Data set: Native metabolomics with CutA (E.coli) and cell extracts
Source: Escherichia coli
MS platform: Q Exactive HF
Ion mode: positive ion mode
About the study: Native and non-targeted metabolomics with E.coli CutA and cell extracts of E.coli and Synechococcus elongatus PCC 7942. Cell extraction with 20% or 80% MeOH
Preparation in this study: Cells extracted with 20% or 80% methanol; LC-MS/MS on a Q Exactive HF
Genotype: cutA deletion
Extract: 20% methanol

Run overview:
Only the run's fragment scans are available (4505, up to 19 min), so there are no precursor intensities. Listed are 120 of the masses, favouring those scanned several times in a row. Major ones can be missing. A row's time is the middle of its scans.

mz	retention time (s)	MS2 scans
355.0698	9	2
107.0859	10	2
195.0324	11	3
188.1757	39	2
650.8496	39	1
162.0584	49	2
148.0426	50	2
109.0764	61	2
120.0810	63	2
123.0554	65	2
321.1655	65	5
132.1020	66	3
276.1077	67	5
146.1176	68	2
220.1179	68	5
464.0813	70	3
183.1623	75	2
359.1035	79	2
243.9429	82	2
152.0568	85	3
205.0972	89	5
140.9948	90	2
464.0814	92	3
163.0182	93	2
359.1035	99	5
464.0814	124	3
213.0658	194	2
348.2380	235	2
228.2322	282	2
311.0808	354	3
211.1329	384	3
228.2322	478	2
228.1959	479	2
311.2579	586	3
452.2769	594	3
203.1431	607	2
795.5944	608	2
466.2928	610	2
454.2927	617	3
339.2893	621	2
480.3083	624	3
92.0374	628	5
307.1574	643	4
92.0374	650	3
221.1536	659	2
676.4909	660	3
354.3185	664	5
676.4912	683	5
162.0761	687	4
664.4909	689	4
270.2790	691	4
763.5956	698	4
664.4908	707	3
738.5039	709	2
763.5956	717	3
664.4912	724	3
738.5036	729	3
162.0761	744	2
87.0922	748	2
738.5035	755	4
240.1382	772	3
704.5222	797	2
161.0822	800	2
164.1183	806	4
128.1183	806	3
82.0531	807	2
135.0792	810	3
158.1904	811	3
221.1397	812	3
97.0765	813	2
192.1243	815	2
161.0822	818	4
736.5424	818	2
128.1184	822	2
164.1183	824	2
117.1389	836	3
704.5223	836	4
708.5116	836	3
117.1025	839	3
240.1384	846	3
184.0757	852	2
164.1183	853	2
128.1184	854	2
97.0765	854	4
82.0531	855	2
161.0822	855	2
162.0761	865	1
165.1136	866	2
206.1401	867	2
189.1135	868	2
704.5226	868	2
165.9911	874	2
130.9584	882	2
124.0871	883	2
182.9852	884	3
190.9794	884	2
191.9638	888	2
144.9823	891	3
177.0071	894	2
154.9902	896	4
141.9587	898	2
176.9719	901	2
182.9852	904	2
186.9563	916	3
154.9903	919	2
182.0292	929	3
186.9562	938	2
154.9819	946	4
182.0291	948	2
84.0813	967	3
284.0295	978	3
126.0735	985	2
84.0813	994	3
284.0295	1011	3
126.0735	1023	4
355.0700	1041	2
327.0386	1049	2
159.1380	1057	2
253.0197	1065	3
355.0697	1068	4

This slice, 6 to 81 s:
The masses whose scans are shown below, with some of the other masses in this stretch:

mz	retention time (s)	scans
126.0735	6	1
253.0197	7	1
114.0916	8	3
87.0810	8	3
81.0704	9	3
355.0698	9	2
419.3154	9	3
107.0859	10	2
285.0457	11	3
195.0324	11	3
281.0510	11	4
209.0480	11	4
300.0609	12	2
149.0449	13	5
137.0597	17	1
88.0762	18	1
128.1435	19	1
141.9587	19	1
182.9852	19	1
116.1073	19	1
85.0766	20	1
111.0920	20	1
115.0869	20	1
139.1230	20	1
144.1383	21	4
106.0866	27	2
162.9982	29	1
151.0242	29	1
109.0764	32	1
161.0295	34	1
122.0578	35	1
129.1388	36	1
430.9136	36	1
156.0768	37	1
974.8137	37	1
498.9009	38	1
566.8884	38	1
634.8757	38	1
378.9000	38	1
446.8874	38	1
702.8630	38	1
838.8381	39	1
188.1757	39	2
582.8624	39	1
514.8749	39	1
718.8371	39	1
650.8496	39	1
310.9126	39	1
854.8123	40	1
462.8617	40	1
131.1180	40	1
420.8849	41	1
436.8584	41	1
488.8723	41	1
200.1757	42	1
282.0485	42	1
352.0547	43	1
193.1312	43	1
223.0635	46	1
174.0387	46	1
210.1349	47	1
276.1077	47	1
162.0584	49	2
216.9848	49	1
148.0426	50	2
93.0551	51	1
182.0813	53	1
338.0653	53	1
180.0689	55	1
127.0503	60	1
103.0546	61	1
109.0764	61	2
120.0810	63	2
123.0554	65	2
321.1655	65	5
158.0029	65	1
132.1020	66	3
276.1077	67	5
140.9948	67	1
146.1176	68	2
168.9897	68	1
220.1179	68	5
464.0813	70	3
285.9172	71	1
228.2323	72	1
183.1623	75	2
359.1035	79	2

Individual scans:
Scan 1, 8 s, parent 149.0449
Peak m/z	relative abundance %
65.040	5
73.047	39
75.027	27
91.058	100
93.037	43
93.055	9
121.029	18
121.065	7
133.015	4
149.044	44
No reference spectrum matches. No confident formula. By mass alone: 93.055 C3H9O3+.

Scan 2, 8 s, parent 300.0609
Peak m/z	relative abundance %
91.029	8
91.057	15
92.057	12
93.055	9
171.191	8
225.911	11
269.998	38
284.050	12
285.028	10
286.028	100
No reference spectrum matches. No confident formula. By mass alone: 93.055 C3H9O3+, 91.029 C5H3N2+.

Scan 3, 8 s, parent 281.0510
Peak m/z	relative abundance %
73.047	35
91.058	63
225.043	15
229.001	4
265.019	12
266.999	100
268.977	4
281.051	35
Likely siloxane background ion.

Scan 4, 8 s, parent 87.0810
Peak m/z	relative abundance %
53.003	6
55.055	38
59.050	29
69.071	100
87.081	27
C5H11O+; most likely C5H10O as [M+H]+. No structure assigned.
Annotated peaks:
  55.055: C4H7+ (loss of CH4O)
  59.050: C3H7O+ (loss of C2H4)
  69.071: C5H9+ (loss of H2O)
  87.081: C5H11O+ precursor
Candidates for C5H10O [M+H]+, with the chance of each:
  Pentanal, CCCCC=O: 28%
  Cyclopentanol, OC1CCCC1: 6%
  1-Penten-3-ol, C=CC(O)CC: 5%
  Tetrahydropyran, C1CCOCC1: 5%
  something else: 56%

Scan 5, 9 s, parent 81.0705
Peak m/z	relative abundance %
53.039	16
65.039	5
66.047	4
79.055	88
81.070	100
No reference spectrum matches. No confident formula. Losses from the precursor: C2H4 to 53.039. By mass alone: 79.055 C6H7+, 65.039 C5H5+.

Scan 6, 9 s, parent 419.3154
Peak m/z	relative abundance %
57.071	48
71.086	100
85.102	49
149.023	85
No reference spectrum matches. Ranked ion formulas (unconfirmed): C26H43O4+, score 0.90. The first would be C26H42O4 as [M+H]+. Assuming C26H43O4+: assigned product ions: 149.023 C8H5O3+, 85.102 C6H13+, 71.086 C5H11+, 57.071 C4H9+.

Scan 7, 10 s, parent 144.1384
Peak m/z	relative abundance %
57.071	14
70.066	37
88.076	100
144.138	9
Likely Valnoctamide, CCC(C)C(CC)C(N)=O or a close isomer (C8H17NO, [M+H]+).
Annotated peaks:
  57.071: C4H9+ (loss of C4H9NO)
  70.066: C4H8N+ (loss of C4H10O)
  88.076: C4H10NO+ (loss of C4H8)
  144.138: C8H18NO+ precursor
Candidates for C8H17NO [M+H]+, with the chance of each:
  Valnoctamide, CCC(C)C(CC)C(N)=O: 31%
  1-tert-butylpyrrolidin-3-ol, CC(C)(C)N1CCC(O)C1: 4%
  something else: 65%

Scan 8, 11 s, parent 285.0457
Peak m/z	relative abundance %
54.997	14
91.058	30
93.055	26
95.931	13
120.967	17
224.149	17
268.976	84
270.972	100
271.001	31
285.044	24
Likely inorganic or metal-containing ion.

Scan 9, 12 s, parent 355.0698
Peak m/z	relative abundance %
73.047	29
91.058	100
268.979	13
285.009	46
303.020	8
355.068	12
Likely siloxane background ion.

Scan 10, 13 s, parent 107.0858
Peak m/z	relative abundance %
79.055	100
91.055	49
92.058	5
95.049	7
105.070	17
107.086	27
Ion formula C8H11+; adduct and structure open.
Annotated peaks:
  79.055: C6H7+ (loss of C2H4)
  91.055: C7H7+ (loss of CH4)
  107.086: C8H11+ precursor
Candidates for C8H12O [M+H-H2O]+, with the chance of each:
  2,5-dimethylcyclohexa-2,4-dien-1-ol, CC1=CC=C(C)C(O)C1: 7%
  1,5-dimethylcyclohexa-2,4-dien-1-ol, CC1=CC=CC(C)(O)C1: 6%
  1,4-dimethylcyclohexa-2,4-dien-1-ol, CC1=CCC(C)(O)C=C1: 5%
  something else: 82%

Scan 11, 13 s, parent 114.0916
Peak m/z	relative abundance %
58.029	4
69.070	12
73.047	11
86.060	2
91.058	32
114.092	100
C6H12NO+; most likely C6H11NO as [M+H]+. No structure assigned.

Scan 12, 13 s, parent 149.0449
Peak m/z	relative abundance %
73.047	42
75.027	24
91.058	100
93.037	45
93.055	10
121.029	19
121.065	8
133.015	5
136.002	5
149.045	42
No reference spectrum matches. No confident formula. By mass alone: 93.055 C3H9O3+.

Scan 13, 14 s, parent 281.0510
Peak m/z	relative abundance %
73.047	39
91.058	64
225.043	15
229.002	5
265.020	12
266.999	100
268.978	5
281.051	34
Likely siloxane background ion.

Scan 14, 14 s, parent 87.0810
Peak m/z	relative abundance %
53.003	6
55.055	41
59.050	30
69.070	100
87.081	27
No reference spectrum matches. No confident formula. Losses from the precursor: H2O to 69.070, C2H4 to 59.050, CH4O to 55.055. By mass alone: 69.070 C5H9+.

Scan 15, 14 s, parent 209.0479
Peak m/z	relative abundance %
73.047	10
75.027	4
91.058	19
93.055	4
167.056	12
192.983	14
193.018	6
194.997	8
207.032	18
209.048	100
Likely metal adduct ion.

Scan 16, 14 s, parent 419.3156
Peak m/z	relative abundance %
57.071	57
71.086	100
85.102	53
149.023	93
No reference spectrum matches. No confident formula. By mass alone: 149.023 C8H5O3+, 85.102 C6H13+, 71.086 C5H11+.

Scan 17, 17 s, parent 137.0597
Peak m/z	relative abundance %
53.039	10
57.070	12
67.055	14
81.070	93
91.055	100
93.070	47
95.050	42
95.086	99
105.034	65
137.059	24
C8H9O2+; most likely C8H8O2 as [M+H]+. No structure assigned.
Annotated peaks:
  53.039: C4H5+ (loss of C4H4O2)
  67.055: C5H7+ (loss of C3H2O2)
  81.070: C6H9+ (loss of C2O2)
  91.055: C7H7+ (loss of CH2O2)
  93.070: C7H9+ (loss of CO2)
  95.050: C6H7O+ (loss of C2H2O)
  105.034: C7H5O+ (loss of CH4O)
  137.059: C8H9O2+ precursor
Candidates for C8H8O2 [M+H]+, with the chance of each:
  Methyl benzoate, COC(=O)c1ccccc1: 38%
  something else: 62%

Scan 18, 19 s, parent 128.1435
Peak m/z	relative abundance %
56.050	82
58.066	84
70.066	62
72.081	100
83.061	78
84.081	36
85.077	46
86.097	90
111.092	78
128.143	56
C8H18N+; most likely C8H17N as [M+H]+. No structure assigned.

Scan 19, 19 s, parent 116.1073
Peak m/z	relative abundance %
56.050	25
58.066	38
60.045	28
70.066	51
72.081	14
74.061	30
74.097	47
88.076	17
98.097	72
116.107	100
Ion formula C6H14NO+; adduct and structure open.
Annotated peaks:
  56.050: C3H6N+ (loss of C3H8O)
  58.066: C3H8N+ (loss of C3H6O)
  60.045: C2H6NO+ (loss of C4H8)
  70.066: C4H8N+ (loss of C2H6O)
  72.081: C4H10N+ (loss of C2H4O)
  74.061: C3H8NO+ (loss of C3H6)
  74.097: C4H12N+ (loss of C2H2O)
  88.076: C4H10NO+ (loss of C2H4)
  98.097: C6H12N+ (loss of H2O)
  116.107: C6H14NO+ precursor

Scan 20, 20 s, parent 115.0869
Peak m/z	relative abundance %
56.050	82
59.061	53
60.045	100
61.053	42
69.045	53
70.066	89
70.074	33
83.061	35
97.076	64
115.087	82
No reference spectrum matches. No confident formula. Losses from the precursor: H2O to 97.076, CH4O to 83.061, CH3NO to 70.066, C2H6O to 69.045. By mass alone: 97.076 C5H9N2+, 83.061 C4H7N2+, 70.066 C4H8N+, 69.045 C3H5N2+, 60.045 C2H6NO+, 59.061 C2H7N2+.

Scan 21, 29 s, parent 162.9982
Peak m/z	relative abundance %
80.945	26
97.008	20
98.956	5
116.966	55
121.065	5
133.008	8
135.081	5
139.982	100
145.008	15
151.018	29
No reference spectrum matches. No confident formula.

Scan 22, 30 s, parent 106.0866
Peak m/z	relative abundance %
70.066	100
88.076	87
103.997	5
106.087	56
Ion formula C4H12NO2+; adduct and structure open.
Annotated peaks:
  70.066: C4H8N+ (loss of 2 H2O)
  88.076: C4H10NO+ (loss of H2O)
  106.087: C4H12NO2+ precursor
Candidates for C4H11NO2 [M+H]+, with the chance of each:
  Diethanolamine, OCCNCCO: 14%
  Threoninol, CC(O)C(N)CO: 5%
  1-aminobutane-1,3-diol, CC(O)CC(N)O: 5%
  3-aminobutane-1,3-diol, CC(N)(O)CCO: 5%
  1-(methylamino)propane-2,2-diol, CNCC(C)(O)O: 5%
  something else: 66%

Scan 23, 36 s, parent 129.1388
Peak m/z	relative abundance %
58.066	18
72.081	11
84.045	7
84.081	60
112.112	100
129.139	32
C7H17N2+; most likely C7H16N2 as [M+H]+. No structure assigned. Likely class: Organonitrogen compounds.
Annotated peaks:
  58.066: C3H8N+ (loss of C4H9N)
  72.081: C4H10N+ (loss of C3H7N)
  84.081: C5H10N+ (loss of C2H7N)
  112.112: C7H14N+ (loss of NH3)
  129.139: C7H17N2+ precursor
Candidates for C7H16N2 [M+H]+, with the chance of each:
  3-pyrrolidin-1-ylpropan-1-amine, NCCCN1CCCC1: 23%
  something else: 77%

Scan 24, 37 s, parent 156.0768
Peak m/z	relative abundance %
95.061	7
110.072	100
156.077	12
C6H9N3O2, seen as [M+H]+. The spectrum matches histidine, NC(Cc1cnc[nH]1)C(=O)O (MSI level 2).
Annotated peaks:
  95.061: C5H7N2+ (loss of CH3NO2)
  110.072: C5H8N3+ histidine immonium
  156.077: C6H10N3O2+ precursor

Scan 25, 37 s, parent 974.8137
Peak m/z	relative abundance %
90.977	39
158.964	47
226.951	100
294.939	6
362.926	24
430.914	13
Likely salt cluster ion.

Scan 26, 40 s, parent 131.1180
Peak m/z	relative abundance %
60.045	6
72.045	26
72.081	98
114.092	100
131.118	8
Ion formula C6H15N2O+; adduct and structure open. May be an in-source fragment.
Annotated peaks:
  60.045: C2H6NO+ (loss of C4H9N)
  72.045: C3H6NO+ (loss of C3H9N)
  72.081: C4H10N+ (loss of C2H5NO)
  114.092: C6H12NO+ (loss of NH3)
  131.118: C6H15N2O+ precursor

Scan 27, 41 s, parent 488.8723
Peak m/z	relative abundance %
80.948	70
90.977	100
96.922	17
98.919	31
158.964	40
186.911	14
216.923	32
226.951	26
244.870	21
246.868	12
Likely inorganic or metal-containing ion.

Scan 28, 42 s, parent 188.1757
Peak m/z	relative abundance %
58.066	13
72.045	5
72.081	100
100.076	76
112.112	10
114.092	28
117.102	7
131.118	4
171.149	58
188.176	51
C9H21N3O, seen as [M+H]+; assigned to N8-Acetylspermidine, CC(=O)NCCCCNCCCN.
Annotated peaks:
  58.066: C3H8N+
  72.045: C3H6NO+
  72.081: C4H10N+
  100.076: C5H10NO+ (loss of C4H12N2)
  112.112: C7H14N+ (loss of C2H8N2O)
  114.092: C6H12NO+ (loss of C3H10N2)
  117.102: C5H13N2O+ (loss of C4H9N)
  131.118: C6H15N2O+ (loss of C3H7N)
  171.149: C9H19N2O+ (loss of NH3)
  188.176: C9H22N3O+ precursor
Candidates for C9H21N3O [M+H]+, with the chance of each:
  N8-Acetylspermidine, CC(=O)NCCCCNCCCN: 95%
  something else: 5%

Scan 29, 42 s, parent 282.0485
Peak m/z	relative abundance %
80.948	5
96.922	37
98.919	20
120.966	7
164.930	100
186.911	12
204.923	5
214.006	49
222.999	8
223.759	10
Likely inorganic or metal-containing ion.

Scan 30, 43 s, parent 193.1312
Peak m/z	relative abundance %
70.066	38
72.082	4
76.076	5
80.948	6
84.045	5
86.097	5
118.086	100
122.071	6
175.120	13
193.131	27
Ion formula C9H18N2NaO+; adduct and structure open. This ion alone may not settle the call. Some main peaks are unassigned, so the spectrum may be mixed.

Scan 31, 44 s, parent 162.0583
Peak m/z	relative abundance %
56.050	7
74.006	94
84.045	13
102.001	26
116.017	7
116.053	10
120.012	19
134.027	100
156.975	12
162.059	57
Ion formula C6H12NO2S+; adduct and structure open. This ion alone may not settle the call.
Annotated peaks:
  56.050: C3H6N+
  74.006: C2H4NS+ (loss of C4H8O2)
  84.045: C4H6NO+ (loss of C2H6OS)
  102.001: C3H4NOS+ (loss of C3H8O)
  116.017: C4H6NOS+ (loss of C2H6O)
  116.053: C5H10NS+ (loss of CH2O2)
  120.012: C3H6NO2S+ (loss of C3H6)
  134.027: C4H8NO2S+ (loss of C2H4)
  162.059: C6H12NO2S+ precursor

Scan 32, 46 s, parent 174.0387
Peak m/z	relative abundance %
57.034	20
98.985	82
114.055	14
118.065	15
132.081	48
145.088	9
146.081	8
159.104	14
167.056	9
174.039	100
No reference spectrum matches. No confident formula. By mass alone: 114.055 C5H8NO2+.

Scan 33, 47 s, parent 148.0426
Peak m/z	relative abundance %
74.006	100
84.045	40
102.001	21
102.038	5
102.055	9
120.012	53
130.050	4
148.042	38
Ion formula C5H10NO2S+; adduct and structure open.
Annotated peaks:
  74.006: C2H4NS+ (loss of C3H6O2)
  84.045: C4H6NO+ (loss of CH4OS)
  102.001: C3H4NOS+ (loss of C2H6O)
  102.038: C4H8NS+ (loss of CH2O2)
  102.055: C4H8NO2+ (loss of CH2S)
  120.012: C3H6NO2S+ (loss of C2H4)
  148.042: C5H10NO2S+ precursor

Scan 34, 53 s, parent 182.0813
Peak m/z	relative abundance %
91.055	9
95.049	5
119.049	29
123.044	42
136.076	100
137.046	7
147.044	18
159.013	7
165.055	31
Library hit: Tyrosine; C9H11NO3; [M+H]+; c1(O)ccc(CC(N)C(=O)O)cc1.
Annotated peaks:
  91.055: C7H7+ (loss of C2H5NO3)
  95.049: C6H7O+ (loss of C3H5NO2)
  119.049: C8H7O+ (loss of CH5NO2)
  123.044: C7H7O2+ (loss of C2H5NO)
  136.076: C8H10NO+ (loss of CH2O2)
  147.044: C9H7O2+ (loss of H2O + NH3)
  165.055: C9H9O3+ (loss of NH3)

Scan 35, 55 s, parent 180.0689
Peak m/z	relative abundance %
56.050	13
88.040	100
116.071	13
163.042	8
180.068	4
C6H14NO3S+; most likely C6H13NO3S as [M+H]+. No structure assigned.
Annotated peaks:
  56.050: C3H6N+
  88.040: C3H6NO2+ (loss of C3H8OS)
  116.071: C5H10NO2+ (loss of CH4OS)
  163.042: C6H11O3S+ (loss of NH3)
  180.068: C6H14NO3S+ precursor

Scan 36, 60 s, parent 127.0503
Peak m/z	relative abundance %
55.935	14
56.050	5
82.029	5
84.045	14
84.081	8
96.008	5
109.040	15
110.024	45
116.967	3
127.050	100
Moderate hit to Thymine, Cc1c[nH]c(=O)[nH]c1=O; C5H6N2O2 as [M+H]+. The formula is firmer than the structure.
Annotated peaks:
  56.050: C3H6N+ (loss of C2HNO2)
  82.029: C4H4NO+ (loss of CH3NO)
  84.045: C4H6NO+ (loss of HNCO)
  109.040: C5H5N2O+ (loss of H2O)
  110.024: C5H4NO2+ (loss of NH3)
  127.050: C5H7N2O2+ precursor

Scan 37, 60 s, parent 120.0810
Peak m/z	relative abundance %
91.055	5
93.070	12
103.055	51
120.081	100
Ion formula C8H10N+; adduct and structure open.
Annotated peaks:
  91.055: C7H7+ (loss of CH3N)
  93.070: C7H9+ (loss of HCN)
  103.055: C8H7+ (loss of NH3)
  120.081: C8H10N+ precursor

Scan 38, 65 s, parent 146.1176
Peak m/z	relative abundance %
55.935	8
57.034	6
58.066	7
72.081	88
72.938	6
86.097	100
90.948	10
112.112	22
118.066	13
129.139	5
Ion formula C7H16NO2+; adduct and structure open. Likely class: Carboxylic acids and derivatives.
Annotated peaks:
  57.034: C3H5O+ (loss of C4H11NO)
  58.066: C3H8N+ (loss of C4H8O2)
  72.081: C4H10N+ (loss of C3H6O2)
  86.097: C5H12N+ (loss of C2H4O2)

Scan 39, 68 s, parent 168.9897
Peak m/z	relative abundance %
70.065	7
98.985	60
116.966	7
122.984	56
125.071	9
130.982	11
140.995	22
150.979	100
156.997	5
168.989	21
C3H6O6P+; most likely C3H5O6P as [M+H]+. No structure assigned.
Annotated peaks:
  98.985: H4O4P+ (loss of C3H2O2)
  122.984: C2H4O4P+ (loss of CH2O2)
  140.995: C2H6O5P+ (loss of CO)
  150.979: C3H4O5P+ (loss of H2O)
  168.989: C3H6O6P+ precursor

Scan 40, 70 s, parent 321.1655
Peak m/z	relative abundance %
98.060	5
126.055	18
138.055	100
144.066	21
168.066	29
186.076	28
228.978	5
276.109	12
Ion formula C13H25N2O7+; adduct and structure open.
Annotated peaks:
  98.060: C5H8NO+
  126.055: C6H8NO2+
  138.055: C7H8NO2+
  144.066: C6H10NO3+
  168.066: C8H10NO3+
  186.076: C8H12NO4+
  276.109: C11H18NO7+ (loss of C2H7N)

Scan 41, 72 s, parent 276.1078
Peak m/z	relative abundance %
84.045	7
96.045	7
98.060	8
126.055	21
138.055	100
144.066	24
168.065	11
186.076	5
Ion formula C11H18NO7+; adduct and structure open.
Annotated peaks:
  84.045: C4H6NO+
  96.045: C5H6NO+
  98.060: C5H8NO+
  126.055: C6H8NO2+
  138.055: C7H8NO2+
  144.066: C6H10NO3+
  168.065: C8H10NO3+
  186.076: C8H12NO4+ (loss of C3H6O3)

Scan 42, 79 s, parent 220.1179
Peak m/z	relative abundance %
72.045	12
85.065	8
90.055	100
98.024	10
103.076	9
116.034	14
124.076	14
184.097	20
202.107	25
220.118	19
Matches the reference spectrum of pantothenic acid. Formula C9H17NO5, ion [M+H]+, structure CC(C)(CO)C(O)C(=O)NCCC(=O)O.
Annotated peaks:
  72.045: C3H6NO+
  85.065: C5H9O+
  90.055: C3H8NO2+
  98.024: C4H4NO2+
  103.076: C5H11O2+
  116.034: C4H6NO3+
  124.076: C7H10NO+
  184.097: C9H14NO3+ (loss of 2 H2O)
  202.107: C9H16NO4+ (loss of H2O)
  220.118: C9H18NO5+ precursor

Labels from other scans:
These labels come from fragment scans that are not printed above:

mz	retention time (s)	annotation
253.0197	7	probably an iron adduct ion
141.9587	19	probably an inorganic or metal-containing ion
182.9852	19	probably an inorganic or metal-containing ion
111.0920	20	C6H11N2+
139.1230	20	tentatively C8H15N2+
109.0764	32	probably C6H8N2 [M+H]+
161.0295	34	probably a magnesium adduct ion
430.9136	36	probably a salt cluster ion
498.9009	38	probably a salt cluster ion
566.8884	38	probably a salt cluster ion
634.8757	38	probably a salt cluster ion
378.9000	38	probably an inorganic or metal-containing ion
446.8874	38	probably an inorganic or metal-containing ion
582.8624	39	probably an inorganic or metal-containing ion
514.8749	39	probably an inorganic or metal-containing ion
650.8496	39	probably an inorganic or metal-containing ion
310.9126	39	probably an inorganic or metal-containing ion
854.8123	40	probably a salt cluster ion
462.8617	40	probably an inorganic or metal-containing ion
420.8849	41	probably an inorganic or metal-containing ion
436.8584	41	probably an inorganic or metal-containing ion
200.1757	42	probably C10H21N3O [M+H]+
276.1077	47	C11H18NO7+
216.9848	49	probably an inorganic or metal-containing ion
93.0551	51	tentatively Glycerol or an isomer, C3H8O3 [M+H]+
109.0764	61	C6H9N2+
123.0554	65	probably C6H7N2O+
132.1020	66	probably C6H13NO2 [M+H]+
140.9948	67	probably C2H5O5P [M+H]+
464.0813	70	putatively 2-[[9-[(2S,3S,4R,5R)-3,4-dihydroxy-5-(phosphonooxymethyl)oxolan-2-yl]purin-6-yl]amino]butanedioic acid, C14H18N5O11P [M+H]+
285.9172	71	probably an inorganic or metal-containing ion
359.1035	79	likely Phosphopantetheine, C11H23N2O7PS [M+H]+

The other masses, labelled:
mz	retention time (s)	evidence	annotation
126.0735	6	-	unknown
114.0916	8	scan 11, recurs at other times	probably C6H11NO [M+H]+ (perhaps background, or a peak's tail)
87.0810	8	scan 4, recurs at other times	probably C5H10O [M+H]+ (perhaps background, or a peak's tail)
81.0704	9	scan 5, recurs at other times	unknown (perhaps background, or a peak's tail)
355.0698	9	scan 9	probably a siloxane background ion
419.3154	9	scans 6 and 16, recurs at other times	unknown (perhaps background, or a peak's tail)
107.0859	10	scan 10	C8H11+
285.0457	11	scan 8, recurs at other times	probably an inorganic or metal-containing ion (perhaps background, or a peak's tail)
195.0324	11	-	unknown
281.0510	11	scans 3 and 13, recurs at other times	probably a siloxane background ion (perhaps background, or a peak's tail)
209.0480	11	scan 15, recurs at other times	probably a metal adduct ion (perhaps background, or a peak's tail)
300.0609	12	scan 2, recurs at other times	unknown (perhaps background, or a peak's tail)
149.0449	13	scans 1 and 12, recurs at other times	unknown (perhaps background, or a peak's tail)
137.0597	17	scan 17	probably C8H8O2 [M+H]+
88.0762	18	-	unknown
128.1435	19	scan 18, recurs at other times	probably C8H17N [M+H]+ (perhaps background, or a peak's tail)
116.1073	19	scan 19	C6H14NO+
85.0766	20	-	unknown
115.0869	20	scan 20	unknown
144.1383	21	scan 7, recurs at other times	likely Valnoctamide or an isomer, C8H17NO [M+H]+ (perhaps background, or a peak's tail)
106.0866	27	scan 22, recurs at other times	C4H12NO2+ (perhaps background, or a peak's tail)
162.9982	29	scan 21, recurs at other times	unknown (perhaps background, or a peak's tail)
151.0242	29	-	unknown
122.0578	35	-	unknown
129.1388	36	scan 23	probably C7H16N2 [M+H]+
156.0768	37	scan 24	putatively histidine, C6H9N3O2 [M+H]+
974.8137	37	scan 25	probably a salt cluster ion
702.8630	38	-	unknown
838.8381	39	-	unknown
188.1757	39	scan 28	N8-Acetylspermidine, C9H21N3O [M+H]+
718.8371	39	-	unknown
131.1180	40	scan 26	C6H15N2O+
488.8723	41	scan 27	probably an inorganic or metal-containing ion
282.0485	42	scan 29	probably an inorganic or metal-containing ion
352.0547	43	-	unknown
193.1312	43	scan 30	probably C9H18N2NaO+ (the spectrum may be mixed)
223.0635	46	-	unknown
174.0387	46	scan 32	unknown
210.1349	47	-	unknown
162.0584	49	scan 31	probably C6H12NO2S+
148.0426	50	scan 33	C5H10NO2S+
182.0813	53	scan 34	putatively Tyrosine, C9H11NO3 [M+H]+
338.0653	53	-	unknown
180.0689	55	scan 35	probably C6H13NO3S [M+H]+
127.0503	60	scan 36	tentatively Thymine or an isomer, C5H6N2O2 [M+H]+
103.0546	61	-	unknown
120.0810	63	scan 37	C8H10N+
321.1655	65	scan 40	C13H25N2O7+
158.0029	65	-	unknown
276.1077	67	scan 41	C11H18NO7+
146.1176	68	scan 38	C7H16NO2+
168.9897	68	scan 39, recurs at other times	probably C3H5O6P [M+H]+ (perhaps background, or a peak's tail)
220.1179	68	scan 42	putatively pantothenic acid, C9H17NO5 [M+H]+
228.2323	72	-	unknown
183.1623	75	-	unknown